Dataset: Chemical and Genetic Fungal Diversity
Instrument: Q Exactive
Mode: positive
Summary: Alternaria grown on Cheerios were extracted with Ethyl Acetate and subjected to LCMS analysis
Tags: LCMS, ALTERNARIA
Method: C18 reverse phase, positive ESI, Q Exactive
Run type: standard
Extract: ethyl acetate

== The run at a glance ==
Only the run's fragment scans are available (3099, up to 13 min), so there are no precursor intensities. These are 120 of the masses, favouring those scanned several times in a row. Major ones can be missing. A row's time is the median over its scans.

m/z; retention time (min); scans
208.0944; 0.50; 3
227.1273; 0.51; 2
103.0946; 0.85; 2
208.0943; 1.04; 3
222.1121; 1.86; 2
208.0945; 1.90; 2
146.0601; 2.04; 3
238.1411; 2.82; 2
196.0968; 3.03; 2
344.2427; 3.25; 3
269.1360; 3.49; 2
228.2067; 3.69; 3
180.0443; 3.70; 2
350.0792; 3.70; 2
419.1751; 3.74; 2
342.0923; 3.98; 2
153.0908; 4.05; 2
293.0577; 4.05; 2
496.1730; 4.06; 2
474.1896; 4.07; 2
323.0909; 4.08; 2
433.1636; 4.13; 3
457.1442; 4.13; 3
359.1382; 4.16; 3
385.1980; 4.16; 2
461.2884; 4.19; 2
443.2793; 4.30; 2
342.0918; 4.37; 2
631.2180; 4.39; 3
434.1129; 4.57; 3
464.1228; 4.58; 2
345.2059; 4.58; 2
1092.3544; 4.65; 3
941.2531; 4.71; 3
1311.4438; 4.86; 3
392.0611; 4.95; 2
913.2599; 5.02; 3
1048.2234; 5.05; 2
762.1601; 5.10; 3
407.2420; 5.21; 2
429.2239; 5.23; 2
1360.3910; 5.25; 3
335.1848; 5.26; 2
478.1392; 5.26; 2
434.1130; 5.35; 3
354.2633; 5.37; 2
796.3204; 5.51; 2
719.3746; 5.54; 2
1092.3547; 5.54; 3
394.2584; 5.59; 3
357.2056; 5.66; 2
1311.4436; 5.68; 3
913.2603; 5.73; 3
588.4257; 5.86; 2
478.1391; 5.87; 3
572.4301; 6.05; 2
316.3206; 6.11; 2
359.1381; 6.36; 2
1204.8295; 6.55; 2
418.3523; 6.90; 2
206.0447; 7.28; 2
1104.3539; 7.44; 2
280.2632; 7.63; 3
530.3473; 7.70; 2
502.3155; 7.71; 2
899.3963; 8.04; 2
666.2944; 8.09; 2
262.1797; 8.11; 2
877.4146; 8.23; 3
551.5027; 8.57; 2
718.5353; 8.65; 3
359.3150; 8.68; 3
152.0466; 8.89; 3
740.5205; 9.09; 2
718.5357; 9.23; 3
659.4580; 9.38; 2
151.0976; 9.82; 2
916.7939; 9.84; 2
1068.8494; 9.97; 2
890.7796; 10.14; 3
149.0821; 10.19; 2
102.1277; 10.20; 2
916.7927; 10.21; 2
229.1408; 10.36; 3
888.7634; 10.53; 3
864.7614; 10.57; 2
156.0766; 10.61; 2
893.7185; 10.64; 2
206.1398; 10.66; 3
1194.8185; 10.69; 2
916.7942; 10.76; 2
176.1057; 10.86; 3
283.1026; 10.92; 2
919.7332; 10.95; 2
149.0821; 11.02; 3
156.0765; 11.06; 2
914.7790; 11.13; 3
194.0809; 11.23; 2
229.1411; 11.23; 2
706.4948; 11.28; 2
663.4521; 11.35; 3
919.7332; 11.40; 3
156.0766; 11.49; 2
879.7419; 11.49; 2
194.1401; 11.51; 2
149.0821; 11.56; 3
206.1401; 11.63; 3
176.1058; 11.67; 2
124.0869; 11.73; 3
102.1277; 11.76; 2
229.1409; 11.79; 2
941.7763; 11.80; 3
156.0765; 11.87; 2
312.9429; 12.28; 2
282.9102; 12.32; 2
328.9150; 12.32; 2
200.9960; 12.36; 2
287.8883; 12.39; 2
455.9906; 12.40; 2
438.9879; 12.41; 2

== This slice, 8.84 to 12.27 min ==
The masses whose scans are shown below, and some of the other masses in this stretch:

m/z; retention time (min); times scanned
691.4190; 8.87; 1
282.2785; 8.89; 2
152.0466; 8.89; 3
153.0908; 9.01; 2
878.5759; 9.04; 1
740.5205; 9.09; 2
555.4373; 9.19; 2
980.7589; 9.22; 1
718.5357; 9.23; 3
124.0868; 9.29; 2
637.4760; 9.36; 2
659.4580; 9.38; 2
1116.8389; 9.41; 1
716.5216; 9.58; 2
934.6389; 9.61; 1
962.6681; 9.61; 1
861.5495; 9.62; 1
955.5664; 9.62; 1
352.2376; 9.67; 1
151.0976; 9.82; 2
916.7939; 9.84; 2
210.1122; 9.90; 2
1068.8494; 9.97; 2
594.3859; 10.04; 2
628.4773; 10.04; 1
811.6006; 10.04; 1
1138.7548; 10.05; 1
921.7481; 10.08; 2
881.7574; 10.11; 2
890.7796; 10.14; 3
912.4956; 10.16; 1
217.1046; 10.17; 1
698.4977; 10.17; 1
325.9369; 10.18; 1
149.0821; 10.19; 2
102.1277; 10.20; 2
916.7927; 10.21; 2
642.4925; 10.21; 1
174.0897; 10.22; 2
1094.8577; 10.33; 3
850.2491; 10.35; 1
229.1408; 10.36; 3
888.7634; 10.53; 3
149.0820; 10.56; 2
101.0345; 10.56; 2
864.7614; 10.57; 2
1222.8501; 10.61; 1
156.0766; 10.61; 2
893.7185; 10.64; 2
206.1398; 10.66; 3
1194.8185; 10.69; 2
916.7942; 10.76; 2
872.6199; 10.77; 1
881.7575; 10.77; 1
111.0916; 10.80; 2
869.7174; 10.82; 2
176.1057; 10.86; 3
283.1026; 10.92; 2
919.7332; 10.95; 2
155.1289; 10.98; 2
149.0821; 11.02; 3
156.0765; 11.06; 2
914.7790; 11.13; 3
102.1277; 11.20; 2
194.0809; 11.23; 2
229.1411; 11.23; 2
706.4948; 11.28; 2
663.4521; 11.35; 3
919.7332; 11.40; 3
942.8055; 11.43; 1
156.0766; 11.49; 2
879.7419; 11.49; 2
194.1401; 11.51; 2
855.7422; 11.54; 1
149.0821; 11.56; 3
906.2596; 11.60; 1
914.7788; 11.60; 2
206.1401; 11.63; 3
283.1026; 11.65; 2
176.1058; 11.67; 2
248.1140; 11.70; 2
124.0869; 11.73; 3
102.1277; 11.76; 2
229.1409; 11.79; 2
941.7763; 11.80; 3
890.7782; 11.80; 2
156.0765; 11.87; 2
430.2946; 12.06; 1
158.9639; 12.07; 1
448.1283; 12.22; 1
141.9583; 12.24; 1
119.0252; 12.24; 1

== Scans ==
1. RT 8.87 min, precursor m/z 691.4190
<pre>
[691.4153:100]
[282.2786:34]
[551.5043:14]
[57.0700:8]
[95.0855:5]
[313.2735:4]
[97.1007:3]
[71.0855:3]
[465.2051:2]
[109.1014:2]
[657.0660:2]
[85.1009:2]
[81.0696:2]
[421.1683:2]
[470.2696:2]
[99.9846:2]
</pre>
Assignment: The ion is C40H60NaO8+. Another ion of the same compound would help confirm this.

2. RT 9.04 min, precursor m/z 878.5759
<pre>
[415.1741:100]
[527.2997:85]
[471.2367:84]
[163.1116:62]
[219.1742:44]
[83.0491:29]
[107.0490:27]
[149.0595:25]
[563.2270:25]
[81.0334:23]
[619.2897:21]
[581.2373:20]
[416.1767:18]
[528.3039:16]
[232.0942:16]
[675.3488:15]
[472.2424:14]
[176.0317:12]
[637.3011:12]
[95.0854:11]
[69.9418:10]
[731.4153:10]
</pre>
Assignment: Ion C52H80NO10+, likely [M+NH4]+ of C52H76O10; structure open.
Peak assignments: 637.3011 = C36H45O10+; 581.2373 = C32H37O10+; 527.2997 = C31H43O7+; 471.2367 = C27H35O7+; 415.1741 = C23H27O7+; 219.1742 = C15H23O+; 163.1116 = C11H15O+; 149.0595 = C9H9O2+; 107.0490 = C7H7O+; 95.0854 = C7H11+; 83.0491 = C5H7O+; 81.0334 = C5H5O+

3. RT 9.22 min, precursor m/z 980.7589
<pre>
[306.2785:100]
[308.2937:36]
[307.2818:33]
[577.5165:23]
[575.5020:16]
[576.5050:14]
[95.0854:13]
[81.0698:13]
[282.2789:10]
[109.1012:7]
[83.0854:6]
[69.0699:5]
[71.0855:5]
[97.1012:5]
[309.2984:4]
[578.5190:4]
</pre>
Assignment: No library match. No confident formula. Fragments with one fitting formula: 109.1012 C8H13+, 95.0854 C7H11+, 83.0854 C6H11+, 81.0698 C6H9+, 69.0699 C5H9+.

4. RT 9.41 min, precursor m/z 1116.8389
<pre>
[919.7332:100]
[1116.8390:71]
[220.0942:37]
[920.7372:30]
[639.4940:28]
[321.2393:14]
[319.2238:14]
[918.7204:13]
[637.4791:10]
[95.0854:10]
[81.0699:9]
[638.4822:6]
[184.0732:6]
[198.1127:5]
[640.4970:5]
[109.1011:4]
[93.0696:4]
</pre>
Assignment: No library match. No confident formula. Fragments with one fitting formula: 95.0854 C7H11+, 81.0699 C6H9+.

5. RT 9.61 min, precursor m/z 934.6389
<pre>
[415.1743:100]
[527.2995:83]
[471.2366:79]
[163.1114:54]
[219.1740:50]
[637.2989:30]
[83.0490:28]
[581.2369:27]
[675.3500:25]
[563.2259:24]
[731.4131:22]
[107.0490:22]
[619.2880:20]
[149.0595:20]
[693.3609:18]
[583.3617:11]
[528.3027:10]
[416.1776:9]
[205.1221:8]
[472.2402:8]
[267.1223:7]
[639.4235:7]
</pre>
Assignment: [M+NH4]+ of C56H84O10, probably CC(C)(C)c1cc(CCC(=O)OCC(CO)(COC(=O)CCc2cc(C(C)(C)C)c(O)c(C(C)(C)C)c2)COC(=O)CCc2cc(C(C)(C)C)c(O)c(C(C)(C)C)c2)cc(C(C)(C)C)c1O.
Ranked candidates for C56H84O10 [M+NH4]+: 0.75 CC(C)(C)c1cc(CCC(=O)OCC(CO)(COC(=O)CCc2cc(C(C)(C)C)c(O)c(C(C)(C)C)c2)COC(=O)CCc2cc(C(C)(C)C)c(O)c(C(C)(C)C)c2)cc(C(C)(C)C)c1O; 0.25 none of these
Peak assignments: 693.3609 = C40H53O10+; 639.4235 = C39H59O7+; 637.2989 = C36H45O10+; 583.3617 = C35H51O7+; 581.2369 = C32H37O10+; 527.2995 = C31H43O7+; 471.2366 = C27H35O7+; 415.1743 = C23H27O7+; 267.1223 = C14H19O5+; 219.1740 = C15H23O+ from *Cc1cc(C(C)(C)C)c(O)c(C(C)(C)C)c1; 205.1221 = C13H17O2+; 163.1114 = C11H15O+; 149.0595 = C9H9O2+; 107.0490 = C7H7O+ hydroxybenzyl; 83.0490 = C5H7O+

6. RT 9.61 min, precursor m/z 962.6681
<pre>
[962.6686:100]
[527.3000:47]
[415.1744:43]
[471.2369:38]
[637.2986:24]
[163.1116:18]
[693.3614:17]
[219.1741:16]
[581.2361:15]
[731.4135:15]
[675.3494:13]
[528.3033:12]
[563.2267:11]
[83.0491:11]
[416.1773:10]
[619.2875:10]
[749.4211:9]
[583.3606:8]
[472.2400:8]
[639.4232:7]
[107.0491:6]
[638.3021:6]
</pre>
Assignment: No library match. No confident formula. Fragments with one fitting formula: 163.1116 C11H15O+, 107.0491 C7H7O+, 83.0491 C5H7O+.

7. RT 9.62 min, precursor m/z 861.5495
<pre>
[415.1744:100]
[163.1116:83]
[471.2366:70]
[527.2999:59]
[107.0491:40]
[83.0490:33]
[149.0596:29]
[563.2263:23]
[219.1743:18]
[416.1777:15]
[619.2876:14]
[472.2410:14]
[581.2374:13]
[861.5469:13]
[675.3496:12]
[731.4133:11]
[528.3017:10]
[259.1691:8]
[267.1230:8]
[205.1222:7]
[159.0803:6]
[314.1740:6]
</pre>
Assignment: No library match. No confident formula. Fragments with one fitting formula: 163.1116 C11H15O+, 107.0491 C7H7O+, 83.0490 C5H7O+.

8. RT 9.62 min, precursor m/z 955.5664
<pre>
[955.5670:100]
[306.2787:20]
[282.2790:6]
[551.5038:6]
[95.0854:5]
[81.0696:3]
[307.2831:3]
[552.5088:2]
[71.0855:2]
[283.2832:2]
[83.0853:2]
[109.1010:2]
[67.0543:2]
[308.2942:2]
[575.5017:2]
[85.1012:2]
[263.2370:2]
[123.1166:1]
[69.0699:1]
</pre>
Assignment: Comes out with scan 5, and together they fit one molecule, C56H84O10, as [M+NH4]+ there and [M+K]+ here. That would make the ion C56H84KO10+.

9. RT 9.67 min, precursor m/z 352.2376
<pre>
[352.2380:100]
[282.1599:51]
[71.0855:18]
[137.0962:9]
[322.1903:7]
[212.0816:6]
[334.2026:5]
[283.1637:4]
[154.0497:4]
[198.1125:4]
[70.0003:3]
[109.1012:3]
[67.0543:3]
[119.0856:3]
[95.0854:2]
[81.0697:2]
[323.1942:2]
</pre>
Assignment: [M+H]+ of C22H29N3O; best candidate, uncertain: CCC(C)(C)c1cc(-n2nc3ccccc3n2)c(O)c(C(C)(C)CC)c1.
Ranked candidates for C22H29N3O [M+H]+: 0.56 CCC(C)(C)c1cc(-n2nc3ccccc3n2)c(O)c(C(C)(C)CC)c1; 0.10 2-(benzotriazol-2-yl)-4,6-di(pentan-3-yl)phenol, CCC(CC)c1cc(C(CC)CC)c(O)c(-n2nc3ccccc3n2)c1; 0.03 4-(benzotriazol-2-yl)-2,6-bis(2-methylbutan-2-yl)phenol, CCC(C)(C)c1cc(-n2nc3ccccc3n2)cc(C(C)(C)CC)c1O; 0.31 none of these
Peak assignments: 352.2380 = C22H30N3O+ (precursor); 322.1903 = C20H24N3O+ loss of C2H6; 282.1599 = C17H20N3O+ loss of C5H10; 212.0816 = C12H10N3O+ loss of C10H20; 137.0962 = C9H13O+; 119.0856 = C9H11+; 109.1012 = C8H13+; 95.0854 = C7H11+; 81.0697 = C6H9+; 71.0855 = C5H11+; 67.0543 = C5H7+

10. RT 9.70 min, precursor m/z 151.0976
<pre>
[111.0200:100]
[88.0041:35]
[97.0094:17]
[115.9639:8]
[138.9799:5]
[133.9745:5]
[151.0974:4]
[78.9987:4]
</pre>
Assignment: Ion formula probably C7H11N4+. Another ion of the same compound would help confirm this. Some main peaks are unassigned, so the spectrum may be mixed.

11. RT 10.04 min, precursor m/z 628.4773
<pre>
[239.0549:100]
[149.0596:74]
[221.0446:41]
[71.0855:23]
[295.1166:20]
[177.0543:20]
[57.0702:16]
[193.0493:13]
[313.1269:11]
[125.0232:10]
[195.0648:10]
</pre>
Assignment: Ion formula probably C35H66NO8+.
Peak assignments: 313.1269 = C15H21O7+; 295.1166 = C15H19O6+; 239.0549 = C11H11O6+; 221.0446 = C11H9O5+; 195.0648 = C10H11O4+; 193.0493 = C10H9O4+; 177.0543 = C10H9O3+; 149.0596 = C9H9O2+; 125.0232 = C6H5O3+; 71.0855 = C5H11+; 57.0702 = C4H9+

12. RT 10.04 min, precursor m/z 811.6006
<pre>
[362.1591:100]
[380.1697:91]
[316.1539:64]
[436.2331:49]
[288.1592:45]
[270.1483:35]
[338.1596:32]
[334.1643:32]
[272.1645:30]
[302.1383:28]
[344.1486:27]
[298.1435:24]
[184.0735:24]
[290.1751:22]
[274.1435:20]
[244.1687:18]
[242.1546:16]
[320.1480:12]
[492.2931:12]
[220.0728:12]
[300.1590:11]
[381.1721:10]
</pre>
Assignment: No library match. No confident formula.

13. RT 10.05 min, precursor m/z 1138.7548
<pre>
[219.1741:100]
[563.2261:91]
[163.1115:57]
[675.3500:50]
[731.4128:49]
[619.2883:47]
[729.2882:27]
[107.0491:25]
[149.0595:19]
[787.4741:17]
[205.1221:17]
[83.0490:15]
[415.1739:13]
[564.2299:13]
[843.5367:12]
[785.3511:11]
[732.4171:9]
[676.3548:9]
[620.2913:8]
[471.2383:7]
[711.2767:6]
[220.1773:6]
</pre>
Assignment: Ion formula probably C69H104NO12+.
Ranked candidates for C69H100O12 [M+NH4]+: 0.11 CC(C)(C)c1cc(CCC(=O)OC(OC(=O)CCc2cc(C(C)(C)C)c(O)c(C(C)(C)C)c2)(OC(=O)CCc2cc(C(C)(C)C)c(O)c(C(C)(C)C)c2)OC(=O)CCc2cc(C(C)(C)C)c(O)c(C(C)(C)C)c2)cc(C(C)(C)C)c1O; 0.09 CC(C)(C)c1cc(CCC(=O)OCC(COC(=O)CCc2cc(C(C)(C)C)c(O)c(C(C)(C)C)c2)(COC(=O)CCc2cc(C(C)(C)C)c(O)c(C(C)(C)C)c2)COC(=O)CCc2cc(C(C)(C)C)c(O)c(C(C)(C)C)c2)ccc1O; 0.80 none of these
Peak assignments: 843.5367 = C52H75O9+; 785.3511 = C45H53O12+; 731.4128 = C44H59O9+; 729.2882 = C41H45O12+; 675.3500 = C40H51O9+; 471.2383 = C27H35O7+; 415.1739 = C23H27O7+; 219.1741 = C15H23O+; 205.1221 = C13H17O2+; 163.1115 = C11H15O+; 149.0595 = C9H9O2+; 107.0491 = C7H7O+; 83.0490 = C5H7O+

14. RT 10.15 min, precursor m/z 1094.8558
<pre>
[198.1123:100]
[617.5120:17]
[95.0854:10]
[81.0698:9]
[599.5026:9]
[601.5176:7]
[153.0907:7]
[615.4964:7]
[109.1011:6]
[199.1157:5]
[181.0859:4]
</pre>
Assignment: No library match. No confident formula. Fragments with one fitting formula: 109.1011 C8H13+, 95.0854 C7H11+, 81.0698 C6H9+.

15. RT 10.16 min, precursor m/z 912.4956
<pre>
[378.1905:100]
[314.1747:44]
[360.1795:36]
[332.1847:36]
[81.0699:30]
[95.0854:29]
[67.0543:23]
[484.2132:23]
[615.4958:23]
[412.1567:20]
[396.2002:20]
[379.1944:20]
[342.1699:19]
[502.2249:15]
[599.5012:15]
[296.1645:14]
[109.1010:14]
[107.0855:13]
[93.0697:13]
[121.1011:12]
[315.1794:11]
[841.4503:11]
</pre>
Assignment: Ion formula probably C46H74NO17+.
Peak assignments: 615.4958 = C39H67O5+; 599.5012 = C39H67O4+; 484.2132 = C30H30NO5+; 396.2002 = C20H30NO7+; 378.1905 = C20H28NO6+; 360.1795 = C20H26NO5+; 342.1699 = C20H24NO4+; 332.1847 = C19H26NO4+; 314.1747 = C19H24NO3+; 296.1645 = C19H22NO2+; 121.1011 = C9H13+; 109.1010 = C8H13+; 107.0855 = C8H11+; 95.0854 = C7H11+; 93.0697 = C7H9+; 81.0699 = C6H9+; 67.0543 = C5H7+

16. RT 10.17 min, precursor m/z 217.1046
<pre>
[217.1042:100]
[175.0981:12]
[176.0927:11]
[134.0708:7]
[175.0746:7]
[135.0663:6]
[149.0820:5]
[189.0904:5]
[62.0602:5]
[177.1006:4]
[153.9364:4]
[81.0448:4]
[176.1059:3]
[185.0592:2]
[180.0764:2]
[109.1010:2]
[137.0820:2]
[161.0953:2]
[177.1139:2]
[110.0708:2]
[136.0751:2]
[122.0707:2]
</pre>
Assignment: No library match. No confident formula. Fragments with one fitting formula: 149.0820 C7H9N4+, 137.0820 C6H9N4+, 135.0663 C6H7N4+, 134.0708 C7H8N3+, 122.0707 C6H8N3+, 110.0708 C5H8N3+, 81.0448 C4H5N2+, 62.0602 C2H8NO+.

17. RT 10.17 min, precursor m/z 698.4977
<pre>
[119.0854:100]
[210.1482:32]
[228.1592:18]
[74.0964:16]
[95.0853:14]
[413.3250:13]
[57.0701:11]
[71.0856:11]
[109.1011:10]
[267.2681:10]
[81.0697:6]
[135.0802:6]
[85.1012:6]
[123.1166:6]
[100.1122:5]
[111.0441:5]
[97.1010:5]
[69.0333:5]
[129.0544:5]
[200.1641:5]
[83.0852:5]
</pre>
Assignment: Ion formula probably C42H68NO7+. A better scan would help confirm this.
Peak assignments: 413.3250 = C24H45O5+; 267.2681 = C18H35O+; 228.1592 = C12H22NO3+; 210.1482 = C12H20NO2+; 200.1641 = C11H22NO2+; 135.0802 = C9H11O+; 129.0544 = C6H9O3+; 123.1166 = C9H15+; 119.0854 = C9H11+; 111.0441 = C6H7O2+; 109.1011 = C8H13+; 97.1010 = C7H13+; 95.0853 = C7H11+; 85.1012 = C6H13+; 83.0852 = C6H11+; 81.0697 = C6H9+; 71.0856 = C5H11+; 69.0333 = C4H5O+; 57.0701 = C4H9+

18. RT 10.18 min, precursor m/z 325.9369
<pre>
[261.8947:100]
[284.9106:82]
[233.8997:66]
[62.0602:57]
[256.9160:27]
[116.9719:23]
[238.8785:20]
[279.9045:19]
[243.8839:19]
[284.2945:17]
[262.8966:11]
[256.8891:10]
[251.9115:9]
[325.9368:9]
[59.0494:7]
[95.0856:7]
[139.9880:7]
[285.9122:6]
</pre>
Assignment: Likely inorganic or metal-containing ion.

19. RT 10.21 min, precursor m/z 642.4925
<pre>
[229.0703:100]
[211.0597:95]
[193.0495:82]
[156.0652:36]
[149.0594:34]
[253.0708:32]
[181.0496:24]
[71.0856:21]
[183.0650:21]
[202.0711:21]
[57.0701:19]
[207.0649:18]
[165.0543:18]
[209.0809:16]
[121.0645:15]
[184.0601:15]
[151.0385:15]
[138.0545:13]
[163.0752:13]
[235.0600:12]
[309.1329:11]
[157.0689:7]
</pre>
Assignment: Ion formula probably C36H68NO8+.
Peak assignments: 309.1329 = C16H21O6+; 253.0708 = C12H13O6+; 235.0600 = C12H11O5+; 229.0703 = C10H13O6+; 211.0597 = C10H11O5+; 209.0809 = C11H13O4+; 207.0649 = C11H11O4+; 202.0711 = C8H12NO5+; 193.0495 = C10H9O4+; 184.0601 = C8H10NO4+; 183.0650 = C9H11O4+; 181.0496 = C9H9O4+; 165.0543 = C9H9O3+; 163.0752 = C10H11O2+; 156.0652 = C7H10NO3+; 151.0385 = C8H7O3+; 149.0594 = C9H9O2+; 121.0645 = C8H9O+; 71.0856 = C5H11+; 57.0701 = C4H9+

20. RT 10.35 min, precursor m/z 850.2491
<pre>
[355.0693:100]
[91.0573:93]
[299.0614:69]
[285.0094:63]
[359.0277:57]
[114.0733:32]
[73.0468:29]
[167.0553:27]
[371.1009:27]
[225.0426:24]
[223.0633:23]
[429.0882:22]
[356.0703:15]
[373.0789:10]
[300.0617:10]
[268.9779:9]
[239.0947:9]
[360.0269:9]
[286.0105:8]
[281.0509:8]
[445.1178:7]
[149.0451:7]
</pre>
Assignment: Likely siloxane background ion.

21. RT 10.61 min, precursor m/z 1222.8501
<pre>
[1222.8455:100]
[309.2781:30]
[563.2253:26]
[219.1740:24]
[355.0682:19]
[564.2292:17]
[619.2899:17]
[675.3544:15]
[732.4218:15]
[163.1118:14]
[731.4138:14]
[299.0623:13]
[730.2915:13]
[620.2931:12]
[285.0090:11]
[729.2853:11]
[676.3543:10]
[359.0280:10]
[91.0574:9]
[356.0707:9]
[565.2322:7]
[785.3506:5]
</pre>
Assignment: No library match. No confident formula. Fragments with one fitting formula: 163.1118 C11H15O+.

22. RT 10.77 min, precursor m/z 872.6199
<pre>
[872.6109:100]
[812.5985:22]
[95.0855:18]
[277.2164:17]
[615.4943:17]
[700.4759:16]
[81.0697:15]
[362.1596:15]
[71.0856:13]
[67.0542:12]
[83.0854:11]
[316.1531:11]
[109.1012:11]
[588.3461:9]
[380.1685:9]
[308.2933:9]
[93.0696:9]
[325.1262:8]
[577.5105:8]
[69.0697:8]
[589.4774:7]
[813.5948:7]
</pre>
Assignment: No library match. No confident formula. Mass differences fit C2H4O2 to 812.5985. Fragments with one fitting formula: 109.1012 C8H13+, 95.0855 C7H11+, 93.0696 C7H9+, 83.0854 C6H11+, 81.0697 C6H9+, 71.0856 C5H11+, 69.0697 C5H9+, 67.0542 C5H7+.

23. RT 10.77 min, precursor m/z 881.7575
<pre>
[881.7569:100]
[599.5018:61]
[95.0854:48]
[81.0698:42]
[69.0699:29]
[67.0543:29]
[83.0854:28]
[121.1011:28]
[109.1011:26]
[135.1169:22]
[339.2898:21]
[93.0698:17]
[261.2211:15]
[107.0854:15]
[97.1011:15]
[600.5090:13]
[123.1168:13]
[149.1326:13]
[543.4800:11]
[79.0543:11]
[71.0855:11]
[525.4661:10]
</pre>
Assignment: Ion C55H102NaO6+, likely [M+Na]+ of C55H102O6; structure open.
Peak assignments: 881.7569 = C55H102NaO6+ (precursor); 525.4661 = C36H61O2+; 339.2898 = C21H39O3+; 261.2211 = C18H29O+; 149.1326 = C11H17+; 135.1169 = C10H15+; 123.1168 = C9H15+; 121.1011 = C9H13+; 109.1011 = C8H13+; 107.0854 = C8H11+; 97.1011 = C7H13+; 95.0854 = C7H11+; 93.0698 = C7H9+; 83.0854 = C6H11+; 81.0698 = C6H9+; 79.0543 = C6H7+; 71.0855 = C5H11+; 69.0699 = C5H9+; 67.0543 = C5H7+

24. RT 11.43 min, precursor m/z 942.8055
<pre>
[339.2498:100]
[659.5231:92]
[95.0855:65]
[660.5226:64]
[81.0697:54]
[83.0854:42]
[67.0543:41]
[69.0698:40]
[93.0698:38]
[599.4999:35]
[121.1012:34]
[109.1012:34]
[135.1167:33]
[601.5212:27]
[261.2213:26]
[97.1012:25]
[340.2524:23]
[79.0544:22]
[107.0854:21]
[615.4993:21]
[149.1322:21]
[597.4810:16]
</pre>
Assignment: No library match. No confident formula. Fragments with one fitting formula: 149.1322 C11H17+, 135.1167 C10H15+, 121.1012 C9H13+, 109.1012 C8H13+, 107.0854 C8H11+, 97.1012 C7H13+, 95.0855 C7H11+, 93.0698 C7H9+, 83.0854 C6H11+, 81.0697 C6H9+, 79.0544 C6H7+, 69.0698 C5H9+, 67.0543 C5H7+.

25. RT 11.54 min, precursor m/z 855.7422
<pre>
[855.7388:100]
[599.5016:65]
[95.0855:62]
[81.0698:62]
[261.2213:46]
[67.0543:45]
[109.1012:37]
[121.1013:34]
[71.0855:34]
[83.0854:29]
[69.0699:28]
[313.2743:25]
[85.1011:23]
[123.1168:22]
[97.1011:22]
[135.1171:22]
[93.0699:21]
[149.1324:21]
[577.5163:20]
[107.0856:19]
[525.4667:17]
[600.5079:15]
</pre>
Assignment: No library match. No confident formula. Fragments with one fitting formula: 149.1324 C11H17+, 135.1171 C10H15+, 123.1168 C9H15+, 121.1013 C9H13+, 109.1012 C8H13+, 107.0856 C8H11+, 97.1011 C7H13+, 95.0855 C7H11+, 93.0699 C7H9+, 85.1011 C6H13+, 83.0854 C6H11+, 81.0698 C6H9+, 71.0855 C5H11+, 69.0699 C5H9+, 67.0543 C5H7+.

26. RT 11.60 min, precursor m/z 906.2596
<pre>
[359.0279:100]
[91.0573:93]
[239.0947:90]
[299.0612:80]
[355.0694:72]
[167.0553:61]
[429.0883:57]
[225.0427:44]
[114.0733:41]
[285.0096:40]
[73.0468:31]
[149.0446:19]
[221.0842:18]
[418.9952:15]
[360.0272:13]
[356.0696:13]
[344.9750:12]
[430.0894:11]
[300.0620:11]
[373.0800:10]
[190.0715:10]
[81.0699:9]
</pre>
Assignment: Likely siloxane background ion.

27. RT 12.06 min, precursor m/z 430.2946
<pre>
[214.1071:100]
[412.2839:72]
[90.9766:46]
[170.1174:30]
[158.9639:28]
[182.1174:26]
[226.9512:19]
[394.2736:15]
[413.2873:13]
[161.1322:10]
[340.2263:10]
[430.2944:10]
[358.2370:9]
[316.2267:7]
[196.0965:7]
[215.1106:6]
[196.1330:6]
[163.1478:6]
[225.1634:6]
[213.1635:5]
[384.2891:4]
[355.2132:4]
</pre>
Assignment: [M+H]+ of C26H39NO4, probably CCC(C)c1c(O)c(C(=O)C2C3C(C)CC(C)CC3C=CC2C2(C)OC2C)c(O)n1C.
Ranked candidates for C26H39NO4 [M+H]+: 0.73 CCC(C)c1c(O)c(C(=O)C2C3C(C)CC(C)CC3C=CC2C2(C)OC2C)c(O)n1C; 0.08 C=C(C(C)O)C1C=CC2CC(C)CC(C)C2C1C(O)=C1C(=O)C(C(C)CC)N(C)C1=O; 0.03 CC1=CC2CC(C)CC(C)C2C(C(=O)C2=C(O)C(C(C)C)N(C)C2=O)C1C1(C)OC1C; 0.16 none of these
Peak assignments: 430.2944 = C26H40NO4+ (precursor); 412.2839 = C26H38NO3+ loss of H2O; 394.2736 = C26H36NO2+ loss of 2 H2O; 384.2891 = C25H38NO2+ loss of CH2O2; 358.2370 = C22H32NO3+ from *C1C=CC2CC(C)CC(C)C2C1C(=O)c1c(O)c(C(C)CC)n(C)c1O; 340.2263 = C22H30NO2+ loss of C4H10O2; 316.2267 = C20H30NO2+ loss of C6H10O2; 225.1634 = C17H21+; 214.1071 = C10H16NO4+; 213.1635 = C16H21+; 196.1330 = C11H18NO2+; 196.0965 = C10H14NO3+ from *C(=O)c1c(O)c(C(C)CC)n(C)c1O; 182.1174 = C10H16NO2+; 170.1174 = C9H16NO2+ from *c1c(O)c(C(C)CC)n(C)c1O; 163.1478 = C12H19+; 161.1322 = C12H17+

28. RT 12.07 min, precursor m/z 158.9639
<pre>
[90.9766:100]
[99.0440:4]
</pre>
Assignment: Likely salt cluster ion.

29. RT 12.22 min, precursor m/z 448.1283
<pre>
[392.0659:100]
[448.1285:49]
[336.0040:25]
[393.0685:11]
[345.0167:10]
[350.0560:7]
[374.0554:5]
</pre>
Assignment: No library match. No confident formula. Mass differences fit C4H8 to 392.0659.

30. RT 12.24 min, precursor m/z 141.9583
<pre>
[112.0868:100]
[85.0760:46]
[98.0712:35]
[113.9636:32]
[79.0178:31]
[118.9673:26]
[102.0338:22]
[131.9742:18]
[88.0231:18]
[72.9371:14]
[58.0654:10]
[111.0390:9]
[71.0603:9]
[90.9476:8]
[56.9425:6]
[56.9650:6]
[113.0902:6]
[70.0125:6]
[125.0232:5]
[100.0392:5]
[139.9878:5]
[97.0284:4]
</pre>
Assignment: Reads as iron adduct ion (FeC3H4NO2+). A better scan would help confirm this.

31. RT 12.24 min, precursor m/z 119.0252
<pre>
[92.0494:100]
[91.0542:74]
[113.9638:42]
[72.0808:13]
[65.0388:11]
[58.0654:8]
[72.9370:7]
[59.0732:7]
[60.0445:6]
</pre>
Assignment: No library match. No confident formula.

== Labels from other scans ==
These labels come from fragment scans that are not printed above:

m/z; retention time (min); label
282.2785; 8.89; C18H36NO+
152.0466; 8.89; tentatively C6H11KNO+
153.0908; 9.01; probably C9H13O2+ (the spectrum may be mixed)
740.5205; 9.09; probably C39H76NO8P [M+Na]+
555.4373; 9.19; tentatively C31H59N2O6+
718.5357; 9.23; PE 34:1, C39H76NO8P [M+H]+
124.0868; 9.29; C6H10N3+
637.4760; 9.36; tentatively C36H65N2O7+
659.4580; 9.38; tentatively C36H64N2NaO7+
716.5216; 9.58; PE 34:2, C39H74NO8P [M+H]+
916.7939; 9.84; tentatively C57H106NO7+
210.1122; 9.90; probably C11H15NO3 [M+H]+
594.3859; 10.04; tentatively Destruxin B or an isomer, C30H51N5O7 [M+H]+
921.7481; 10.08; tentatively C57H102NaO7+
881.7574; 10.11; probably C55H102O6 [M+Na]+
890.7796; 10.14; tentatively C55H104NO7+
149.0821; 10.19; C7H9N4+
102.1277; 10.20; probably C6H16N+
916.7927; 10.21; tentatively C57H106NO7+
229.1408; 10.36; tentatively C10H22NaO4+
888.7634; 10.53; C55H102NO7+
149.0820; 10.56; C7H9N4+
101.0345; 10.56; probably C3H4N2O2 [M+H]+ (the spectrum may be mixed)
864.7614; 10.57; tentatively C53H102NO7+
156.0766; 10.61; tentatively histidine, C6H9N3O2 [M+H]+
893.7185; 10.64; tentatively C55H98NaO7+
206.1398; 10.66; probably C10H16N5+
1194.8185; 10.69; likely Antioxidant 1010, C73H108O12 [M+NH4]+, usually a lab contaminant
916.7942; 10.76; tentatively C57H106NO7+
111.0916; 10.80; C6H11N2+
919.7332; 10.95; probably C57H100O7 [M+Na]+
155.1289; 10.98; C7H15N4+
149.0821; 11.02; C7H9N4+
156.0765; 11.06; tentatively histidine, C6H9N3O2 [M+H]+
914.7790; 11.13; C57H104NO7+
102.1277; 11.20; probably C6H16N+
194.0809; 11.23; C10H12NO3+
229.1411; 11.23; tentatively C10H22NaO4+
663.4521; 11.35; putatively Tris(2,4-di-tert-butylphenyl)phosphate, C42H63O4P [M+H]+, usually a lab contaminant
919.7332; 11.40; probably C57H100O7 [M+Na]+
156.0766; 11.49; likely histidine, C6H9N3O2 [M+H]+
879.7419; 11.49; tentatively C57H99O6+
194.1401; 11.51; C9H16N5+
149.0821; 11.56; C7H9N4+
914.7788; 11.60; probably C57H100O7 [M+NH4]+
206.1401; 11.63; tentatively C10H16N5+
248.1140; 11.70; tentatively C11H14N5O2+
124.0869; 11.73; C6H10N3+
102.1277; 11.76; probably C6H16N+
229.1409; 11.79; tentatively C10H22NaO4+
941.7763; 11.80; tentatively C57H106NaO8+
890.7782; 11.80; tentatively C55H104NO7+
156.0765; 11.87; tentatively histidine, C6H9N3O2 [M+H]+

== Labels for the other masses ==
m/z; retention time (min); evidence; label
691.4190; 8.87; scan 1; probably C40H60NaO8+
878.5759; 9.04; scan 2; probably C52H76O10 [M+NH4]+
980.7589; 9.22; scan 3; no label
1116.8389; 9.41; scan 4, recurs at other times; no label (perhaps background, or a peak's tail)
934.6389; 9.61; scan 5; likely CC(C)(C)c1cc(CCC(=O)OCC(CO)(COC(=O)CCc2cc(C(C)(C)C)c(O)c(C(C)(C)C)c2)COC(=O)CCc2cc(C(C)(C)C)c(O)c(C(C)(C)C)c2)cc(C(C)(C)C)c1O, C56H84O10 [M+NH4]+, usually a lab contaminant
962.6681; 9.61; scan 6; no label
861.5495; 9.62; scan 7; no label
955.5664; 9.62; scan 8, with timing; probably [M+K]+ of the molecule that gives 934.6389 (C56H84O10), usually a lab contaminant
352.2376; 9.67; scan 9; tentatively CCC(C)(C)c1cc(-n2nc3ccccc3n2)c(O)c(C(C)(C)CC)c1, C22H29N3O [M+H]+, usually a lab contaminant
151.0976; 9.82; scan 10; tentatively C7H11N4+ (the spectrum may be mixed)
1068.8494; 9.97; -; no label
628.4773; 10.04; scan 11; tentatively C35H66NO8+
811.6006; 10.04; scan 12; no label
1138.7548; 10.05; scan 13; tentatively C69H104NO12+
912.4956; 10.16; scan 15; tentatively C46H74NO17+
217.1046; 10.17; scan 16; no label
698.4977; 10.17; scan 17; tentatively C42H68NO7+
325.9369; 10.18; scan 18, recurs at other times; probably an inorganic or metal-containing ion (perhaps background, or a peak's tail)
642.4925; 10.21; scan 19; tentatively C36H68NO8+
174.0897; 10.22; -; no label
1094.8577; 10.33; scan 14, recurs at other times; no label (perhaps background, or a peak's tail)
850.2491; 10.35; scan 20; probably a siloxane background ion
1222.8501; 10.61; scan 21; no label
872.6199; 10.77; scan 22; no label
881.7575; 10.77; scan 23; probably C55H102O6 [M+Na]+
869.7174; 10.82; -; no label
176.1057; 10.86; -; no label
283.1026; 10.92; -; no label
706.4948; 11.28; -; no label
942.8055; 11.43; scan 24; no label
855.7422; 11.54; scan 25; no label
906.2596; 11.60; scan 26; probably a siloxane background ion
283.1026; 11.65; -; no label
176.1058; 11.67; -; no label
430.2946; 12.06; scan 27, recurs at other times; likely CCC(C)c1c(O)c(C(=O)C2C3C(C)CC(C)CC3C=CC2C2(C)OC2C)c(O)n1C, C26H39NO4 [M+H]+ (perhaps background, or a peak's tail)
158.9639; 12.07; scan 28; probably a salt cluster ion
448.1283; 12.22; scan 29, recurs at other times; no label (perhaps background, or a peak's tail)
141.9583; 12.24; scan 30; probably an iron adduct ion
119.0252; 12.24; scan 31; no label

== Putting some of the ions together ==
- At 9.61 min, 2 masses probably come from one molecule, likely CC(C)(C)c1cc(CCC(=O)OCC(CO)(COC(=O)CCc2cc(C(C)(C)C)c(O)c(C(C)(C)C)c2)COC(=O)CCc2cc(C(C)(C)C)c(O)c(C(C)(C)C)c2)cc(C(C)(C)C)c1O (C56H84O10), usually a lab contaminant: 934.6389 [M+NH4]+ and 955.5664 [M+K]+.